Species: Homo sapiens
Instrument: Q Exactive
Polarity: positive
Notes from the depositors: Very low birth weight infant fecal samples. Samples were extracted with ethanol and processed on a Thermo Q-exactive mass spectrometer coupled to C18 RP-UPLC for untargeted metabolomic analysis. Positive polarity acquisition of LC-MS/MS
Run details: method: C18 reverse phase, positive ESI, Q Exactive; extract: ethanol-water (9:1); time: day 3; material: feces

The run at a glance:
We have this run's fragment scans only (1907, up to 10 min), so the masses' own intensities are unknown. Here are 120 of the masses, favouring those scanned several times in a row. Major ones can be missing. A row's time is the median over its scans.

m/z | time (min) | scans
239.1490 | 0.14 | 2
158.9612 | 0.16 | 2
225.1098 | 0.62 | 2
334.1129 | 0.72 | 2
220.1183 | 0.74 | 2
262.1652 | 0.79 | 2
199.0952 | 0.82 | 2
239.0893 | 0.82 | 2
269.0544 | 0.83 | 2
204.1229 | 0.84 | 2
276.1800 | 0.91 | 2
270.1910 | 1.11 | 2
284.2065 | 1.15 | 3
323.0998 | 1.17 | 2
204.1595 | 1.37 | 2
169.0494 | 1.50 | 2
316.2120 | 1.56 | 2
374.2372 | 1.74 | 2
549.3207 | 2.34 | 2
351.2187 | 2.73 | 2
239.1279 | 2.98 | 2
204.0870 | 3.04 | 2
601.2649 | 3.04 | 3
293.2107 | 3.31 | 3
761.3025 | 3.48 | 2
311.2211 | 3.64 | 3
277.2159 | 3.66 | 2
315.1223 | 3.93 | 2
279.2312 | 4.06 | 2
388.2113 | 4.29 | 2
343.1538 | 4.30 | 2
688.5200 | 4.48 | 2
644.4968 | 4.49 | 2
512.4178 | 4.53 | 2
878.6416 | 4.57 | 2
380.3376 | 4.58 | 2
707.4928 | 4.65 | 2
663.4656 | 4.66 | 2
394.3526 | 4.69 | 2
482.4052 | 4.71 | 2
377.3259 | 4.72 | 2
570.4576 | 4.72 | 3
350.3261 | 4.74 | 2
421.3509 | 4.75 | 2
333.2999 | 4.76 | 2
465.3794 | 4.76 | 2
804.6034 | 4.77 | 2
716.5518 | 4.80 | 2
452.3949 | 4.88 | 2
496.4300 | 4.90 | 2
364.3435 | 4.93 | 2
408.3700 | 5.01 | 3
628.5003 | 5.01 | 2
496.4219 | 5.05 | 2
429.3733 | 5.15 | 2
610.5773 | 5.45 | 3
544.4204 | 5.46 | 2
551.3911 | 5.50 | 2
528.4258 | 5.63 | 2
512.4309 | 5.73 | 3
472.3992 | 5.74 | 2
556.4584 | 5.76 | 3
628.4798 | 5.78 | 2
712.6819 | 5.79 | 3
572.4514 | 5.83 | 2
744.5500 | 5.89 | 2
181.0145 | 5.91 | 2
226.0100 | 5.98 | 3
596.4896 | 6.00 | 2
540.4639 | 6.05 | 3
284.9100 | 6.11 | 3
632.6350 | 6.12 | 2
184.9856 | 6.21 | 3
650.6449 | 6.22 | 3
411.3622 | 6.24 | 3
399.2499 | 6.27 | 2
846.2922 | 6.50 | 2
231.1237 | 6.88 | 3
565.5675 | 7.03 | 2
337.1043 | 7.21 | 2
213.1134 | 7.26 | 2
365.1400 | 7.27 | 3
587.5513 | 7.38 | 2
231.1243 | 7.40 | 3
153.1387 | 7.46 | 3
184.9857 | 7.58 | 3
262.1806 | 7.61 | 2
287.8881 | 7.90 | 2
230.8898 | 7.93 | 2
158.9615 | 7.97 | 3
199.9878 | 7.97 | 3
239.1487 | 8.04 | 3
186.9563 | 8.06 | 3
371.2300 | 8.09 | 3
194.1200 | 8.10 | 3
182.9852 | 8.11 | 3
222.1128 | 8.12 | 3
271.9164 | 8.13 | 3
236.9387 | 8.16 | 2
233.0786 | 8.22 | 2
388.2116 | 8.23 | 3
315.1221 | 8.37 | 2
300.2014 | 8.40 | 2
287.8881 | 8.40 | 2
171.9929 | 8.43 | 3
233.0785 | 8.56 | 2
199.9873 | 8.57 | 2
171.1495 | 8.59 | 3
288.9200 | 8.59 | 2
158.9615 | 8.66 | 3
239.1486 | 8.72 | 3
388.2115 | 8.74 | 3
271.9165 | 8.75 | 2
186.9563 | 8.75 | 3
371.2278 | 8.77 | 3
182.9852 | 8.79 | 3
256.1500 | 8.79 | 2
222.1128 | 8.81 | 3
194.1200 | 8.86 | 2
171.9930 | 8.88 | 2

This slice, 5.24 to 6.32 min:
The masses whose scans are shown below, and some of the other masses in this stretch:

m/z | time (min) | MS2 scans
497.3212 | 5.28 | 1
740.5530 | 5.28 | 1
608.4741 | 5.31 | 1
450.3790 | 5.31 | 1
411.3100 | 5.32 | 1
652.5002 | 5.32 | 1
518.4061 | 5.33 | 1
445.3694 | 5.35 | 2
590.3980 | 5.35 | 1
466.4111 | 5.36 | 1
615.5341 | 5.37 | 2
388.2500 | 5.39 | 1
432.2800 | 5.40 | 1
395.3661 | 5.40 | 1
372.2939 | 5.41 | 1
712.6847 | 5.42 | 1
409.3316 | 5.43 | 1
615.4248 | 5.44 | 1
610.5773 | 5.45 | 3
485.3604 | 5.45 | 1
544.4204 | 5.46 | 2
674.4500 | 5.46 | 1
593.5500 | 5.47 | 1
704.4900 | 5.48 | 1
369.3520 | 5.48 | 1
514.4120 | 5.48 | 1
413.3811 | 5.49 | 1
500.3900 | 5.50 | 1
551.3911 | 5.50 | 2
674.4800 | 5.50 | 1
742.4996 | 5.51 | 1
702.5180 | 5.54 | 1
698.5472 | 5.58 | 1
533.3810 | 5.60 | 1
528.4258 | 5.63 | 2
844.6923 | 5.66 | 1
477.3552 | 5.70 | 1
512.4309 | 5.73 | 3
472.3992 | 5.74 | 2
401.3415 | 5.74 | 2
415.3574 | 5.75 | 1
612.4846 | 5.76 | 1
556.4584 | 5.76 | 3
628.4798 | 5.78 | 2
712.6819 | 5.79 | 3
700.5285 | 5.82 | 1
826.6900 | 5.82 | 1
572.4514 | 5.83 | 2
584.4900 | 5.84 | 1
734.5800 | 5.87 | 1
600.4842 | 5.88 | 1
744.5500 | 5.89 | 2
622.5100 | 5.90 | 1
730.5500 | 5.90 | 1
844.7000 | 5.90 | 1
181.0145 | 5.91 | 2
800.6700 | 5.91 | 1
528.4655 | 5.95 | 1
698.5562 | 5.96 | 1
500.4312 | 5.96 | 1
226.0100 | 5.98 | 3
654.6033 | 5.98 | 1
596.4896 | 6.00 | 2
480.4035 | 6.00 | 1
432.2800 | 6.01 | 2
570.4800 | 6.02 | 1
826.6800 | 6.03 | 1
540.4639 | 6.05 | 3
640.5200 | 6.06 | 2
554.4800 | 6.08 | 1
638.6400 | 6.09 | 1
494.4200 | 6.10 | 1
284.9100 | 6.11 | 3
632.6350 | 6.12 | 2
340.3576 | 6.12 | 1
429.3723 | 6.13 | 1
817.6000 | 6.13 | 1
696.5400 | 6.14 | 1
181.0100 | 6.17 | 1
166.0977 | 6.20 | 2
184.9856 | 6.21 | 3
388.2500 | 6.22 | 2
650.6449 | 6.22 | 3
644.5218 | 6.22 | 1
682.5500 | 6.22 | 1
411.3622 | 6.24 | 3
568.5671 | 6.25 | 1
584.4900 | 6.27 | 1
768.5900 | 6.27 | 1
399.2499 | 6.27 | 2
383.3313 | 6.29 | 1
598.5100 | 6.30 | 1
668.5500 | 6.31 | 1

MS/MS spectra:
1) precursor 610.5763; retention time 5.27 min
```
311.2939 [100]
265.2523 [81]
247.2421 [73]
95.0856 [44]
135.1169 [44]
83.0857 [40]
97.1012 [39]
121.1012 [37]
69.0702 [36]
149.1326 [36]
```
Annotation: Tentatively 2-[(Z)-octadec-9-enoyl]oxyethyl octadecanoate, CCCCCCCCC=CCCCCCCCC(=O)OCCOC(=O)CCCCCCCCCCCCCCCCC or a related isomer (C38H72O4, [M+NH4]+). (p = 0.52). Likely class: Fatty Acyls.
Assigned peaks:
311.2939: C20H39O2+
265.2523: C18H33O+
247.2421: C18H31+
149.1326: C11H17+
135.1169: C10H15+
121.1012: C9H13+
97.1012: C7H13+
95.0856: C7H11+
83.0857: C6H11+
69.0702: C5H9+

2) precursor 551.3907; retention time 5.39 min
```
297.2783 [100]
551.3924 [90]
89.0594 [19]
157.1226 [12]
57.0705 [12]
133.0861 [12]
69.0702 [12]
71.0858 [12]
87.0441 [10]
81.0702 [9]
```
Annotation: Small ions: 89.0594 C4H9O2+, 87.0441 C4H7O2+, 81.0702 C6H9+, 71.0858 C5H11+, 69.0702 C5H9+, 57.0705 C4H9+. Commonly read as 89.0594 (polyethylene glycol unit), though other structures fit. Tentative formulas, best first: C32H55O7+ 0.23.

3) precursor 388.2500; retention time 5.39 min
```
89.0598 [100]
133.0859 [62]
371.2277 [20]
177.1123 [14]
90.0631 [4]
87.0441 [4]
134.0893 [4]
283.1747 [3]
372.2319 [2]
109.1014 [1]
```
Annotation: Small ions: 89.0598 C4H9O2+. Commonly read as 89.0598 (polyethylene glycol unit), though other structures fit. Tentative formulas, best first: C20H38NO4S+ 0.49.

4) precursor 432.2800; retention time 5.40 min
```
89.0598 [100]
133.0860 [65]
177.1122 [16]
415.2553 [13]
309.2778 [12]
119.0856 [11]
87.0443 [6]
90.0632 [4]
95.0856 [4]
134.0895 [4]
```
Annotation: Likely Nonaethylene glycol, OCCOCCOCCOCCOCCOCCOCCOCCOCCO (C18H38O10, [M+NH4]+). (p = 0.85). Likely class: Organooxygen compounds.
Ranked candidates for C18H38O10 [M+NH4]+:
85% Nonaethylene glycol, OCCOCCOCCOCCOCCOCCOCCOCCOCCO
15% none of these
Assigned peaks:
415.2553: C18H39O10+ (loss of NH3)
177.1122: C8H17O4+ from *CCOCCOCCOCCO
133.0860: C6H13O3+ from *CCOCCOCCO
119.0856: C9H11+
95.0856: C7H11+
89.0598: C4H9O2+ from *CCOCCO
87.0443: C4H7O2+

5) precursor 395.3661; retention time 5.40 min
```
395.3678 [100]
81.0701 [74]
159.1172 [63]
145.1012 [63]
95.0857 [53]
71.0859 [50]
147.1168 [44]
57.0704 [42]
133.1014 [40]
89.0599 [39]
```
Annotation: Ion C29H47+, likely [M+H-2H2O]+ of C29H50O2; structure open. (p = 0.86). Likely class: Steroids and steroid derivatives.
Assigned peaks:
395.3678: C29H47+ (precursor)
159.1172: C12H15+
147.1168: C11H15+
145.1012: C11H13+
133.1014: C10H13+
95.0857: C7H11+
81.0701: C6H9+
71.0859: C5H11+
57.0704: C4H9+

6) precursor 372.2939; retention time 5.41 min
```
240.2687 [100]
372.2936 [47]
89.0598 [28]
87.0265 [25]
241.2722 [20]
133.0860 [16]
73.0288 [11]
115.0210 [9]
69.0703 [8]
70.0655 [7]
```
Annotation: Ion C21H42NO2S+, likely [M+H]+ of C21H41NO2S; structure open. (p = 0.83). Likely class: Carboxylic acids and derivatives. A better scan would help confirm this.
Ranked candidates for C21H41NO2S [M+H]+:
16% CCCCCCCCCCCCCCCCCC1NC(C(=O)O)CS1 (in silico)
84% none of these
Assigned peaks:
372.2936: C21H42NO2S+ (precursor)
240.2687: C16H34N+
115.0210: C5H7OS+
87.0265: C4H7S+
73.0288: C3H5O2+
70.0655: C4H8N+
69.0703: C5H9+

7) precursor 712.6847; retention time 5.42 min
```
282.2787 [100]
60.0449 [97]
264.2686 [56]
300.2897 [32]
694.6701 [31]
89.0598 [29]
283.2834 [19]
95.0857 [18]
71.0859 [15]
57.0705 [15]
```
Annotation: Ion C44H90NO5+, likely [M+H]+ of C44H89NO5; structure open. (p = 0.99).
Assigned peaks:
694.6701: C44H88NO4+ (loss of H2O)
300.2897: C18H38NO2+
282.2787: C18H36NO+
264.2686: C18H34N+
95.0857: C7H11+
71.0859: C5H11+
60.0449: C2H6NO+
57.0705: C4H9+

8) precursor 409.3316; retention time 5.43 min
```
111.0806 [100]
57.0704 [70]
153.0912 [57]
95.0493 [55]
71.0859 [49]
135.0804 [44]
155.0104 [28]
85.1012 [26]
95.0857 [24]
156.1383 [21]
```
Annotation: Composition C25H45O4+; not identified further. A better scan would help confirm this. (p = 0.91).
Assigned peaks:
153.0912: C9H13O2+
135.0804: C9H11O+
111.0806: C7H11O+
95.0857: C7H11+
95.0493: C6H7O+
85.1012: C6H13+
71.0859: C5H11+
57.0704: C4H9+

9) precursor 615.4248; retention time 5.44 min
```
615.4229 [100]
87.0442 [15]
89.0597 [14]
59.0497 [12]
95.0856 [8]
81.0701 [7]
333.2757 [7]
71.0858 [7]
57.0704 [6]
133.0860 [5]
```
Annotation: Ion C35H60NaO7+, likely [M+Na]+ of C35H60O7; structure open. A better scan would help confirm this. (p = 0.70).
Assigned peaks:
615.4229: C35H60NaO7+ (precursor)
333.2757: C20H38NaO2+
95.0856: C7H11+
87.0442: C4H7O2+
81.0701: C6H9+
71.0858: C5H11+
59.0497: C3H7O+
57.0704: C4H9+

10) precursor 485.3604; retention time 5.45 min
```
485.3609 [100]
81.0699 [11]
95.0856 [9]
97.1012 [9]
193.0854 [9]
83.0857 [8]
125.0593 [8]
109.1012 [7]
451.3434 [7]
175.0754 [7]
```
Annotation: Ion C29H50NaO4+, likely [M+Na]+ of C29H50O4; structure open. Another ion of the same compound would help confirm this. (p = 0.81).
Assigned peaks:
485.3609: C29H50NaO4+ (precursor)
193.0854: C11H13O3+
175.0754: C11H11O2+
125.0593: C7H9O2+
109.1012: C8H13+
97.1012: C7H13+
95.0856: C7H11+
83.0857: C6H11+
81.0699: C6H9+

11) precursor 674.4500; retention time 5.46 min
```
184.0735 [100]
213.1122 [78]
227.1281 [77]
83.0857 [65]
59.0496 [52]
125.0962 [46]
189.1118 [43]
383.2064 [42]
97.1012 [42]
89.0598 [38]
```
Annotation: Small ions: 97.1012 C7H13+, 89.0598 C4H9O2+, 83.0857 C6H11+, 59.0496 C3H7O+. Commonly read as 89.0598 (polyethylene glycol unit), though other structures fit.

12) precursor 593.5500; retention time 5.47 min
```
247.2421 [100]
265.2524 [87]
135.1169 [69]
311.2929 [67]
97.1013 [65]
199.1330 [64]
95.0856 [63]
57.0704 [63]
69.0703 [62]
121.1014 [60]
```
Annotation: This mass peaks at the same time as that of scan 1, and together they fit one molecule, C38H72O4, as [M+NH4]+ there and [M+H]+ here. That would make the ion C38H73O4+.
Assigned peaks:
311.2929: C20H39O2+
265.2524: C18H33O+
247.2421: C18H31+
199.1330: C11H19O3+
135.1169: C10H15+
121.1014: C9H13+
97.1013: C7H13+
95.0856: C7H11+
69.0703: C5H9+
57.0704: C4H9+

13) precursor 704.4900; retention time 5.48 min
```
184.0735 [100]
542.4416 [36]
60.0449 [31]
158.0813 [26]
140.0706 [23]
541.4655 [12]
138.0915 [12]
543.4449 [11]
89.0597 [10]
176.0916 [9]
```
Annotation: Small ions: 89.0597 C4H9O2+, 60.0449 C2H6NO+. Tentative formulas, best first: C37H71NO9P+ 0.10; C44H66NO6+ 0.09.

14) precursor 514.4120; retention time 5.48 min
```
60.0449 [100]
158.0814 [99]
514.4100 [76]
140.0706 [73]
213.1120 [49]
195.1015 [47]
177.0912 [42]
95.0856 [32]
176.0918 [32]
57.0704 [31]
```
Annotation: Composition C29H56NO6+; not identified further. A better scan would help confirm this. (p = 0.93).
Assigned peaks:
514.4100: C29H56NO6+ (precursor)
213.1120: C11H17O4+
195.1015: C11H15O3+
177.0912: C11H13O2+
176.0918: C7H14NO4+
158.0814: C7H12NO3+
95.0856: C7H11+
57.0704: C4H9+

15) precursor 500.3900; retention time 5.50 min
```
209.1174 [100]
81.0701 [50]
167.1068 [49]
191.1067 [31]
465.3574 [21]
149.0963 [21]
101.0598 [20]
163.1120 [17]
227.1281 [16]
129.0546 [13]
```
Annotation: Small ions: 81.0701 C6H9+.

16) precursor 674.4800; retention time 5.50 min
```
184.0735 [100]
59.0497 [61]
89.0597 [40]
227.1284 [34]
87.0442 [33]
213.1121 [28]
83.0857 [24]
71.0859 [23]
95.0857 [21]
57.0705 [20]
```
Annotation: Small ions: 95.0857 C7H11+, 89.0597 C4H9O2+, 87.0442 C4H7O2+, 83.0857 C6H11+, 71.0859 C5H11+, 59.0497 C3H7O+, 57.0705 C4H9+. Commonly read as 89.0597 (polyethylene glycol unit), though other structures fit. Tentative formulas, best first: C36H69NO8P+ 0.16.

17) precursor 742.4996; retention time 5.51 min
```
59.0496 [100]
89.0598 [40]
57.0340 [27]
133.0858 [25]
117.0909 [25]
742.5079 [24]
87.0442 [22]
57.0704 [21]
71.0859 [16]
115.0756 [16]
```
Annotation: Small ions: 89.0598 C4H9O2+, 87.0442 C4H7O2+, 71.0859 C5H11+, 59.0496 C3H7O+, 57.0704 C4H9+, 57.0340 C3H5O+. Commonly read as 89.0598 (polyethylene glycol unit), though other structures fit. Tentative formulas, best first: C40H73NO9P+ 0.23.

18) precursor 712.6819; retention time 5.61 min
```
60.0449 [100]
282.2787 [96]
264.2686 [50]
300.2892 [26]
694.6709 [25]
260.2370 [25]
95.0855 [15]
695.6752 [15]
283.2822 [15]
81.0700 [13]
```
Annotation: Composition C44H90NO5+; not identified further. (p = 0.99). Likely class: Sphingolipids.
Assigned peaks:
694.6709: C44H88NO4+ (loss of H2O)
300.2892: C18H38NO2+
282.2787: C18H36NO+
264.2686: C18H34N+
260.2370: C18H30N+
95.0855: C7H11+
81.0700: C6H9+
60.0449: C2H6NO+

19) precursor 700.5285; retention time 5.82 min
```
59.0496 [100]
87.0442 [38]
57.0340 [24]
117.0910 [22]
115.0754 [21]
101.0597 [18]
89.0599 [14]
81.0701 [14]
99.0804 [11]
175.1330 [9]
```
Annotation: Tentative formulas, best first: C39H75NO7P+ 0.66. Top candidate: [M+H]+ of C39H74NO7P. If C39H75NO7P+: assigned ions: 175.1330 C9H19O3+, 117.0910 C6H13O2+, 115.0754 C6H11O2+, 101.0597 C5H9O2+, 99.0804 C6H11O+, 87.0442 C4H7O2+, 81.0701 C6H9+, 59.0496 C3H7O+, 57.0340 C3H5O+.

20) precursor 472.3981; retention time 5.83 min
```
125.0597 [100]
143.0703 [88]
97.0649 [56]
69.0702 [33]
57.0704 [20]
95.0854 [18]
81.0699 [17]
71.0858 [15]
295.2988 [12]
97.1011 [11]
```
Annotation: Ion C27H54NO5+, likely [M+NH4]+ of C27H50O5; structure open. (p = 0.98). Likely class: Fatty Acyls.
Assigned peaks:
295.2988: C20H39O+
143.0703: C7H11O3+
125.0597: C7H9O2+
97.1011: C7H13+
97.0649: C6H9O+
95.0854: C7H11+
81.0699: C6H9+
71.0858: C5H11+
69.0702: C5H9+
57.0704: C4H9+

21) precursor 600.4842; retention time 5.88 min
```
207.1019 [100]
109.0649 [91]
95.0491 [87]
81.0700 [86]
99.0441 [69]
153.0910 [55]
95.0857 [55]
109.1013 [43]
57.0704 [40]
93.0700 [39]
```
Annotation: Formula C34H65NO7 ([M+H]+), rings plus double bonds: 3. No structure assigned.
Assigned peaks:
207.1019: C12H15O3+
153.0910: C9H13O2+
109.1013: C8H13+
109.0649: C7H9O+
99.0441: C5H7O2+
95.0857: C7H11+
95.0491: C6H7O+
93.0700: C7H9+
81.0700: C6H9+
57.0704: C4H9+

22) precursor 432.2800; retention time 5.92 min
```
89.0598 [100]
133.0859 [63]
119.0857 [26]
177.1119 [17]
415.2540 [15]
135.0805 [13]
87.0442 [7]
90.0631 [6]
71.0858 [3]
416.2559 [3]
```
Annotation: Best structure, with high confidence: Nonaethylene glycol, OCCOCCOCCOCCOCCOCCOCCOCCOCCO (C18H38O10, [M+NH4]+). (p = 0.91). Likely class: Organooxygen compounds.
Ranked candidates for C18H38O10 [M+NH4]+:
91% Nonaethylene glycol, OCCOCCOCCOCCOCCOCCOCCOCCOCCO
9% none of these
Assigned peaks:
415.2540: C18H39O10+ (loss of NH3)
177.1119: C8H17O4+ from *CCOCCOCCOCCO
135.0805: C9H11O+
133.0859: C6H13O3+ from *CCOCCOCCO
119.0857: C9H11+
89.0598: C4H9O2+ from *CCOCCO
87.0442: C4H7O2+

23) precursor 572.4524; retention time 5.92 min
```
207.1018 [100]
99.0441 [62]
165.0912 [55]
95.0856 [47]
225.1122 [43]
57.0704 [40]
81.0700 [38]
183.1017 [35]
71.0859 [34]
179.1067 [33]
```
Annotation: Best ion formula, uncertain: C32H62NO7+. (p = 0.78).
Assigned peaks:
225.1122: C12H17O4+
207.1018: C12H15O3+
183.1017: C10H15O3+
179.1067: C11H15O2+
165.0912: C10H13O2+
99.0441: C5H7O2+
95.0856: C7H11+
81.0700: C6H9+
71.0859: C5H11+
57.0704: C4H9+

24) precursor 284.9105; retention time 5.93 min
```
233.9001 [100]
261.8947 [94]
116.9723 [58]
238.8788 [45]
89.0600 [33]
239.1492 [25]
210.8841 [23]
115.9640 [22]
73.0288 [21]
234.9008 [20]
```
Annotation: Reads as inorganic or metal-containing ion. (p = 0.80)

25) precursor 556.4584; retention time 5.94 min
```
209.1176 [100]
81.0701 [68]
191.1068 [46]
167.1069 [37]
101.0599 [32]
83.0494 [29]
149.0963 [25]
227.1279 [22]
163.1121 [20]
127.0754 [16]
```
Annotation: Ion C32H62NO6+, likely [M+NH4]+ of C32H58O6; structure open. (p = 0.82).
Assigned peaks:
227.1279: C12H19O4+
209.1176: C12H17O3+
191.1068: C12H15O2+
167.1069: C10H15O2+
163.1121: C11H15O+
149.0963: C10H13O+
127.0754: C7H11O2+
101.0599: C5H9O2+
83.0494: C5H7O+
81.0701: C6H9+

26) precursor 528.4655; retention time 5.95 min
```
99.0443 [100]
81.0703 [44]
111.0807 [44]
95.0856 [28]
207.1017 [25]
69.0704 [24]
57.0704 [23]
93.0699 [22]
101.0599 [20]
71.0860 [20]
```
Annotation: Small ions: 95.0856 C7H11+, 93.0699 C7H9+, 81.0703 C6H9+, 71.0860 C5H11+, 69.0704 C5H9+, 57.0704 C4H9+. Tentative formulas, best first: C31H62NO5+ 0.41.

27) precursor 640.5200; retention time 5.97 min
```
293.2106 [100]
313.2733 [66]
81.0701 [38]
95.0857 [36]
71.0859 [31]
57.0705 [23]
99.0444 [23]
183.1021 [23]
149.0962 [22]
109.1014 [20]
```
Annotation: Small ions: 109.1014 C8H13+, 95.0857 C7H11+, 81.0701 C6H9+, 71.0859 C5H11+, 57.0705 C4H9+.

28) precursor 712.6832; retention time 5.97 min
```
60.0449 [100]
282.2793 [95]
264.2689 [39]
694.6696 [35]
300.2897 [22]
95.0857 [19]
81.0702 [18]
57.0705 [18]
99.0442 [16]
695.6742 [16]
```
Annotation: Composition C44H90NO5+; not identified further. (p = 0.99). Likely class: Sphingolipids.
Assigned peaks:
694.6696: C44H88NO4+ (loss of H2O)
300.2897: C18H38NO2+
282.2793: C18H36NO+
264.2689: C18H34N+
99.0442: C5H7O2+
95.0857: C7H11+
81.0702: C6H9+
60.0449: C2H6NO+
57.0705: C4H9+

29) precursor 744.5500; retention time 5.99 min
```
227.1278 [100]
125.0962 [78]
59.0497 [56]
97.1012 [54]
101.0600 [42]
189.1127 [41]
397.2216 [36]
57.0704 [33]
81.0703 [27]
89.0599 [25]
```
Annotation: Best ion formula, uncertain: C37H78NO13+. The call may need more than this one scan. (p = 0.58).
Ranked candidates for C37H74O13 [M+NH4]+:
11% CCCCCCCCCCCCCC(=O)OCCOCCOCCOCCOCCOCCOCCOCCOCCOCCOCCOC (in silico)
89% none of these
Assigned peaks:
397.2216: C21H33O7+
227.1278: C12H19O4+
189.1127: C9H17O4+
125.0962: C8H13O+
101.0600: C5H9O2+
97.1012: C7H13+
89.0599: C4H9O2+
81.0703: C6H9+
59.0497: C3H7O+
57.0704: C4H9+

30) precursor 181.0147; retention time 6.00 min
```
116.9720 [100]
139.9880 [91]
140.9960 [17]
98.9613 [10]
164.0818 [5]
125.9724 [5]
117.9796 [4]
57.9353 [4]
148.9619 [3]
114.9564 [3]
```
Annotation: Reads as inorganic or metal-containing ion. (p = 0.80)

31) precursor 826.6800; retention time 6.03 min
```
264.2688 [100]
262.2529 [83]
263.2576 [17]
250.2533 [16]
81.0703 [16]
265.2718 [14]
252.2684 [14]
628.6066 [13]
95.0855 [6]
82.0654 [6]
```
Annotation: Ion C48H92NO9+, likely [M+H]+ of C48H91NO9; structure open. (p = 0.96). Likely class: Sphingolipids.
Assigned peaks:
628.6066: C42H78NO2+
264.2688: C18H34N+
262.2529: C18H32N+
252.2684: C17H34N+
250.2533: C17H32N+
95.0855: C7H11+
82.0654: C5H8N+
81.0703: C6H9+

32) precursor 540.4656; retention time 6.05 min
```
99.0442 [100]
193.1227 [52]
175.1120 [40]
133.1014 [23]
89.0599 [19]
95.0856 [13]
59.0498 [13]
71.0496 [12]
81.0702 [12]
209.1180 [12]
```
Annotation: Small ions: 133.1014 C10H13+, 95.0856 C7H11+, 89.0599 C4H9O2+, 81.0702 C6H9+, 71.0496 C4H7O+, 59.0498 C3H7O+. Commonly read as 89.0599 (polyethylene glycol unit), though other structures fit. Tentative formulas, best first: C32H62NO5+ 0.40.

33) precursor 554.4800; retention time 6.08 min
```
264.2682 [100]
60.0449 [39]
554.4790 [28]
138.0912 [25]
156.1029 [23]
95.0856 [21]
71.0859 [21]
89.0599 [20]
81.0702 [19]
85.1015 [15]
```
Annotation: Best formula C33H63NO5 as [M+H]+; not identified further.
Assigned peaks:
554.4790: C33H64NO5+ (precursor)
264.2682: C18H34N+
156.1029: C8H14NO2+
138.0912: C8H12NO+
95.0856: C7H11+
85.1015: C6H13+
81.0702: C6H9+
71.0859: C5H11+
60.0449: C2H6NO+

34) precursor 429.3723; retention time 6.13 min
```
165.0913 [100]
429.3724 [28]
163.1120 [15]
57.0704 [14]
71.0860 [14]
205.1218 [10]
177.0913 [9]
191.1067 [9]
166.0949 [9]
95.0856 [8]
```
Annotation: Composition C29H49O2+; not identified further. (p = 0.99). Likely class: Prenol lipids.
Ranked candidates:
12% Cc1c(C)c2c(c(C)c1O)C=CC(C)(CCCC(C)CCCC(C)CCCC(C)C)O2 as [M+H]+
9% Tocopherylquinone, CC1=C(C)C(=O)C(CCC(C)(O)CCCC(C)CCCC(C)CCCC(C)C)=C(C)C1=O as [M+H-H2O]+
4% Cc1c(C)c2c(c(C)c1O)CCC(C)(CCCC(C)CCCC(C)CCCC(C)(C)O)O2 as [M+H-H2O]+
3% 13-hydroxy-alpha-tocopherol, Cc1c(C)c2c(c(C)c1O)CCC(C)(CCCC(C)CCCC(C)CCCC(C)CO)O2 as [M+H-H2O]+
72% none of these
Assigned peaks:
429.3724: C29H49O2+ (precursor)
205.1218: C13H17O2+
191.1067: C12H15O2+
177.0913: C11H13O2+
165.0913: C10H13O2+
163.1120: C11H15O+
95.0856: C7H11+
71.0860: C5H11+
57.0704: C4H9+

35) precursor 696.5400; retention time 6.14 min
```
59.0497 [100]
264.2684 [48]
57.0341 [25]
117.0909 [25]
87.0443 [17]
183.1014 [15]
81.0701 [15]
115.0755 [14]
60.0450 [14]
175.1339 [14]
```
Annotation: [M+H]+ of HexCer 18:1;O2/16:2, C40H73NO8 (rule-based lipid annotation).
Assigned peaks:
264.2684: C18H34N+
183.1014: C10H15O3+
175.1339: C9H19O3+
117.0909: C6H13O2+
115.0755: C6H11O2+
87.0443: C4H7O2+
81.0701: C6H9+
60.0450: C2H6NO+
59.0497: C3H7O+
57.0341: C3H5O+

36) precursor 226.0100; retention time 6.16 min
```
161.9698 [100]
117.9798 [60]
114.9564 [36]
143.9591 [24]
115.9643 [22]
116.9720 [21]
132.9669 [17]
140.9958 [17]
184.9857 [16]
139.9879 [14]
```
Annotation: Reads as inorganic or metal-containing ion. (p = 0.80)

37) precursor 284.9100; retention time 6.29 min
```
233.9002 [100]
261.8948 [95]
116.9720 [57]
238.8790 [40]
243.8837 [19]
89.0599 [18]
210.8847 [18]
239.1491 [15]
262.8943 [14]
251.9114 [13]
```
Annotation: Reads as inorganic or metal-containing ion. (p = 0.80)

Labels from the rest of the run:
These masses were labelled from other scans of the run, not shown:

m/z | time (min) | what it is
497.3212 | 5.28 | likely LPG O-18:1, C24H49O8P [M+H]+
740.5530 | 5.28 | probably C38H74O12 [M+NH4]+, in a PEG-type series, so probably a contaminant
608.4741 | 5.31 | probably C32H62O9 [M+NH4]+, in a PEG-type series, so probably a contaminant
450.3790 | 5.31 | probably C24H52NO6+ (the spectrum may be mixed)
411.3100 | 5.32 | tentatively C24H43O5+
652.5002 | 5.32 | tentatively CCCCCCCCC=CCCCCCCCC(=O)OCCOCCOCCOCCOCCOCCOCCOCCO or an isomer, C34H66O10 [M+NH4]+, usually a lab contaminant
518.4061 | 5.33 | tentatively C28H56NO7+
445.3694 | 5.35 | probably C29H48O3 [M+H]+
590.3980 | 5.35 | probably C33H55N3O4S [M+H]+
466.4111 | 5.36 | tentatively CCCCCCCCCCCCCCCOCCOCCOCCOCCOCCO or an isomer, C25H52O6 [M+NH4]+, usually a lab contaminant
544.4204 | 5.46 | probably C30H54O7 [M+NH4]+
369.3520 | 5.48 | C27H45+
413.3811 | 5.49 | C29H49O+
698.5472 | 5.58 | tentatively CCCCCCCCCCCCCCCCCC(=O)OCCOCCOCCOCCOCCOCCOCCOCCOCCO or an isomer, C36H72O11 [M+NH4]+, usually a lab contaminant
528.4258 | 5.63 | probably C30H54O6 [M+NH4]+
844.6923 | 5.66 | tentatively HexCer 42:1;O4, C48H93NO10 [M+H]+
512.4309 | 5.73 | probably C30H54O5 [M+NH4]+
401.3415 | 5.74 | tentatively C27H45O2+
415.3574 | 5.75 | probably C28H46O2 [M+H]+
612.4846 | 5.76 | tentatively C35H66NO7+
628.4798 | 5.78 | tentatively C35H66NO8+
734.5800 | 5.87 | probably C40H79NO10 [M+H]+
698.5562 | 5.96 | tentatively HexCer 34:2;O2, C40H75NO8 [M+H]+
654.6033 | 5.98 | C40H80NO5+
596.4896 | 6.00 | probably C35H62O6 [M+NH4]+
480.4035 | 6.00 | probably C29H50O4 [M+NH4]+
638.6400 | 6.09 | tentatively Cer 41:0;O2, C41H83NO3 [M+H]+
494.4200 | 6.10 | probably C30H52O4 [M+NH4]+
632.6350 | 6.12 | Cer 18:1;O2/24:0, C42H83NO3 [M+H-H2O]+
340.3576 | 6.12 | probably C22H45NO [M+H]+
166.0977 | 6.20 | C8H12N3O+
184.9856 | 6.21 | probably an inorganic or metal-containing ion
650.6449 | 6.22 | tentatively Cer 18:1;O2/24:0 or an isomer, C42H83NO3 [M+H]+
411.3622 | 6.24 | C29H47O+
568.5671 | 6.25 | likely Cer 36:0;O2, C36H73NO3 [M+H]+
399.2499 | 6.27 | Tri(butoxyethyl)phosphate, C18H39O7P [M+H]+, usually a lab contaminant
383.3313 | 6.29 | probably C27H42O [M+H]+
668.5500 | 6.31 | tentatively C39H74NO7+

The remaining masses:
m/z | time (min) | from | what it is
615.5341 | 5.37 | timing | probably [M+Na]+ of the molecule that gives 610.5773 (C38H72O4), usually a lab contaminant
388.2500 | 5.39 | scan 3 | unknown
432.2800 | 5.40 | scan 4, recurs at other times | likely Nonaethylene glycol, C18H38O10 [M+NH4]+, usually a lab contaminant (perhaps background, or a peak's tail)
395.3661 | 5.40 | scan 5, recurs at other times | probably C29H50O2 [M+H-2H2O]+ (perhaps background, or a peak's tail)
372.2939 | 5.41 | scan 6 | probably C21H41NO2S [M+H]+
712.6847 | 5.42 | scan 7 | probably C44H89NO5 [M+H]+
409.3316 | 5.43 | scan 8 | probably C25H45O4+
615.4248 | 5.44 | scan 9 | probably C35H60O7 [M+Na]+
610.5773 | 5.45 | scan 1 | tentatively 2-[(Z)-octadec-9-enoyl]oxyethyl octadecanoate or an isomer, C38H72O4 [M+NH4]+, usually a lab contaminant
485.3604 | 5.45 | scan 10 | probably C29H50O4 [M+Na]+
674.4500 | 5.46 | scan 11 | unknown
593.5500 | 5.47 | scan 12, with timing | probably [M+H]+ of the molecule that gives 610.5773 (C38H72O4), usually a lab contaminant
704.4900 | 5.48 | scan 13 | unknown
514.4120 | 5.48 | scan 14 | probably C29H56NO6+
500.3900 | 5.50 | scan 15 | unknown
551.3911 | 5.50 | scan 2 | unknown
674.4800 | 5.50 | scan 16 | unknown
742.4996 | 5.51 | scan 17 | unknown
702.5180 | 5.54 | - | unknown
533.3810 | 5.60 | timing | probably [M+Na]+ of the molecule that gives 528.4258 (C30H54O6)
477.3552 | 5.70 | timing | probably [M+Na]+ of the molecule that gives 472.3992 (C27H50O5)
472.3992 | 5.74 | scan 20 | probably C27H50O5 [M+NH4]+
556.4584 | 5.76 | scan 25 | probably C32H58O6 [M+NH4]+
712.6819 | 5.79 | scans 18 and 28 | C44H90NO5+
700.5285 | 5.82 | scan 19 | unknown
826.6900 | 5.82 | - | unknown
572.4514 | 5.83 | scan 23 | tentatively C32H62NO7+
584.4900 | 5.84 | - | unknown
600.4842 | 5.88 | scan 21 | probably C34H65NO7 [M+H]+
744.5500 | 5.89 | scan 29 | tentatively C37H78NO13+
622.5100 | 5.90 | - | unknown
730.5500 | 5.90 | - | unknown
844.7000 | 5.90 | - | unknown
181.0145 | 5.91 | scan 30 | probably an inorganic or metal-containing ion
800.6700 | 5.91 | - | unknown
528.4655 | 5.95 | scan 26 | unknown
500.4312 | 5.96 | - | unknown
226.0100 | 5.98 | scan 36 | probably an inorganic or metal-containing ion
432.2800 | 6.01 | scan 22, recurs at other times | Nonaethylene glycol, C18H38O10 [M+NH4]+, usually a lab contaminant (perhaps background, or a peak's tail)
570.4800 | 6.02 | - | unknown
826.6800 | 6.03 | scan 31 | probably C48H91NO9 [M+H]+
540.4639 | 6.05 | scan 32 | unknown
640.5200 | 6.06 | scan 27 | unknown
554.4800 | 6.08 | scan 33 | probably C33H63NO5 [M+H]+
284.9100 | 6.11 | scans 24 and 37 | probably an inorganic or metal-containing ion
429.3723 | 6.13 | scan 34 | C29H49O2+
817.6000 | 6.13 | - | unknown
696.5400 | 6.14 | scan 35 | HexCer 18:1;O2/16:2, C40H73NO8 [M+H]+
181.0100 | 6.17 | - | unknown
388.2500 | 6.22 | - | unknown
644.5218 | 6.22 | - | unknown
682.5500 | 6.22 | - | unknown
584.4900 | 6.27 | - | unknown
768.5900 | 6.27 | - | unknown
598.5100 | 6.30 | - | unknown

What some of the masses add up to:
- At 5.45 min, 3 masses probably come from one molecule, tentatively 2-[(Z)-octadec-9-enoyl]oxyethyl octadecanoate or an isomer (C38H72O4), usually a lab contaminant: 610.5773 [M+NH4]+, 593.5500 [M+H]+ and 615.5341 [M+Na]+.
- At 5.63 min, 2 masses probably come from one molecule, C30H54O6: 528.4258 [M+NH4]+ and 533.3810 [M+Na]+.
- At 5.74 min, 2 masses probably come from one molecule, C27H50O5: 472.3992 [M+NH4]+ and 477.3552 [M+Na]+.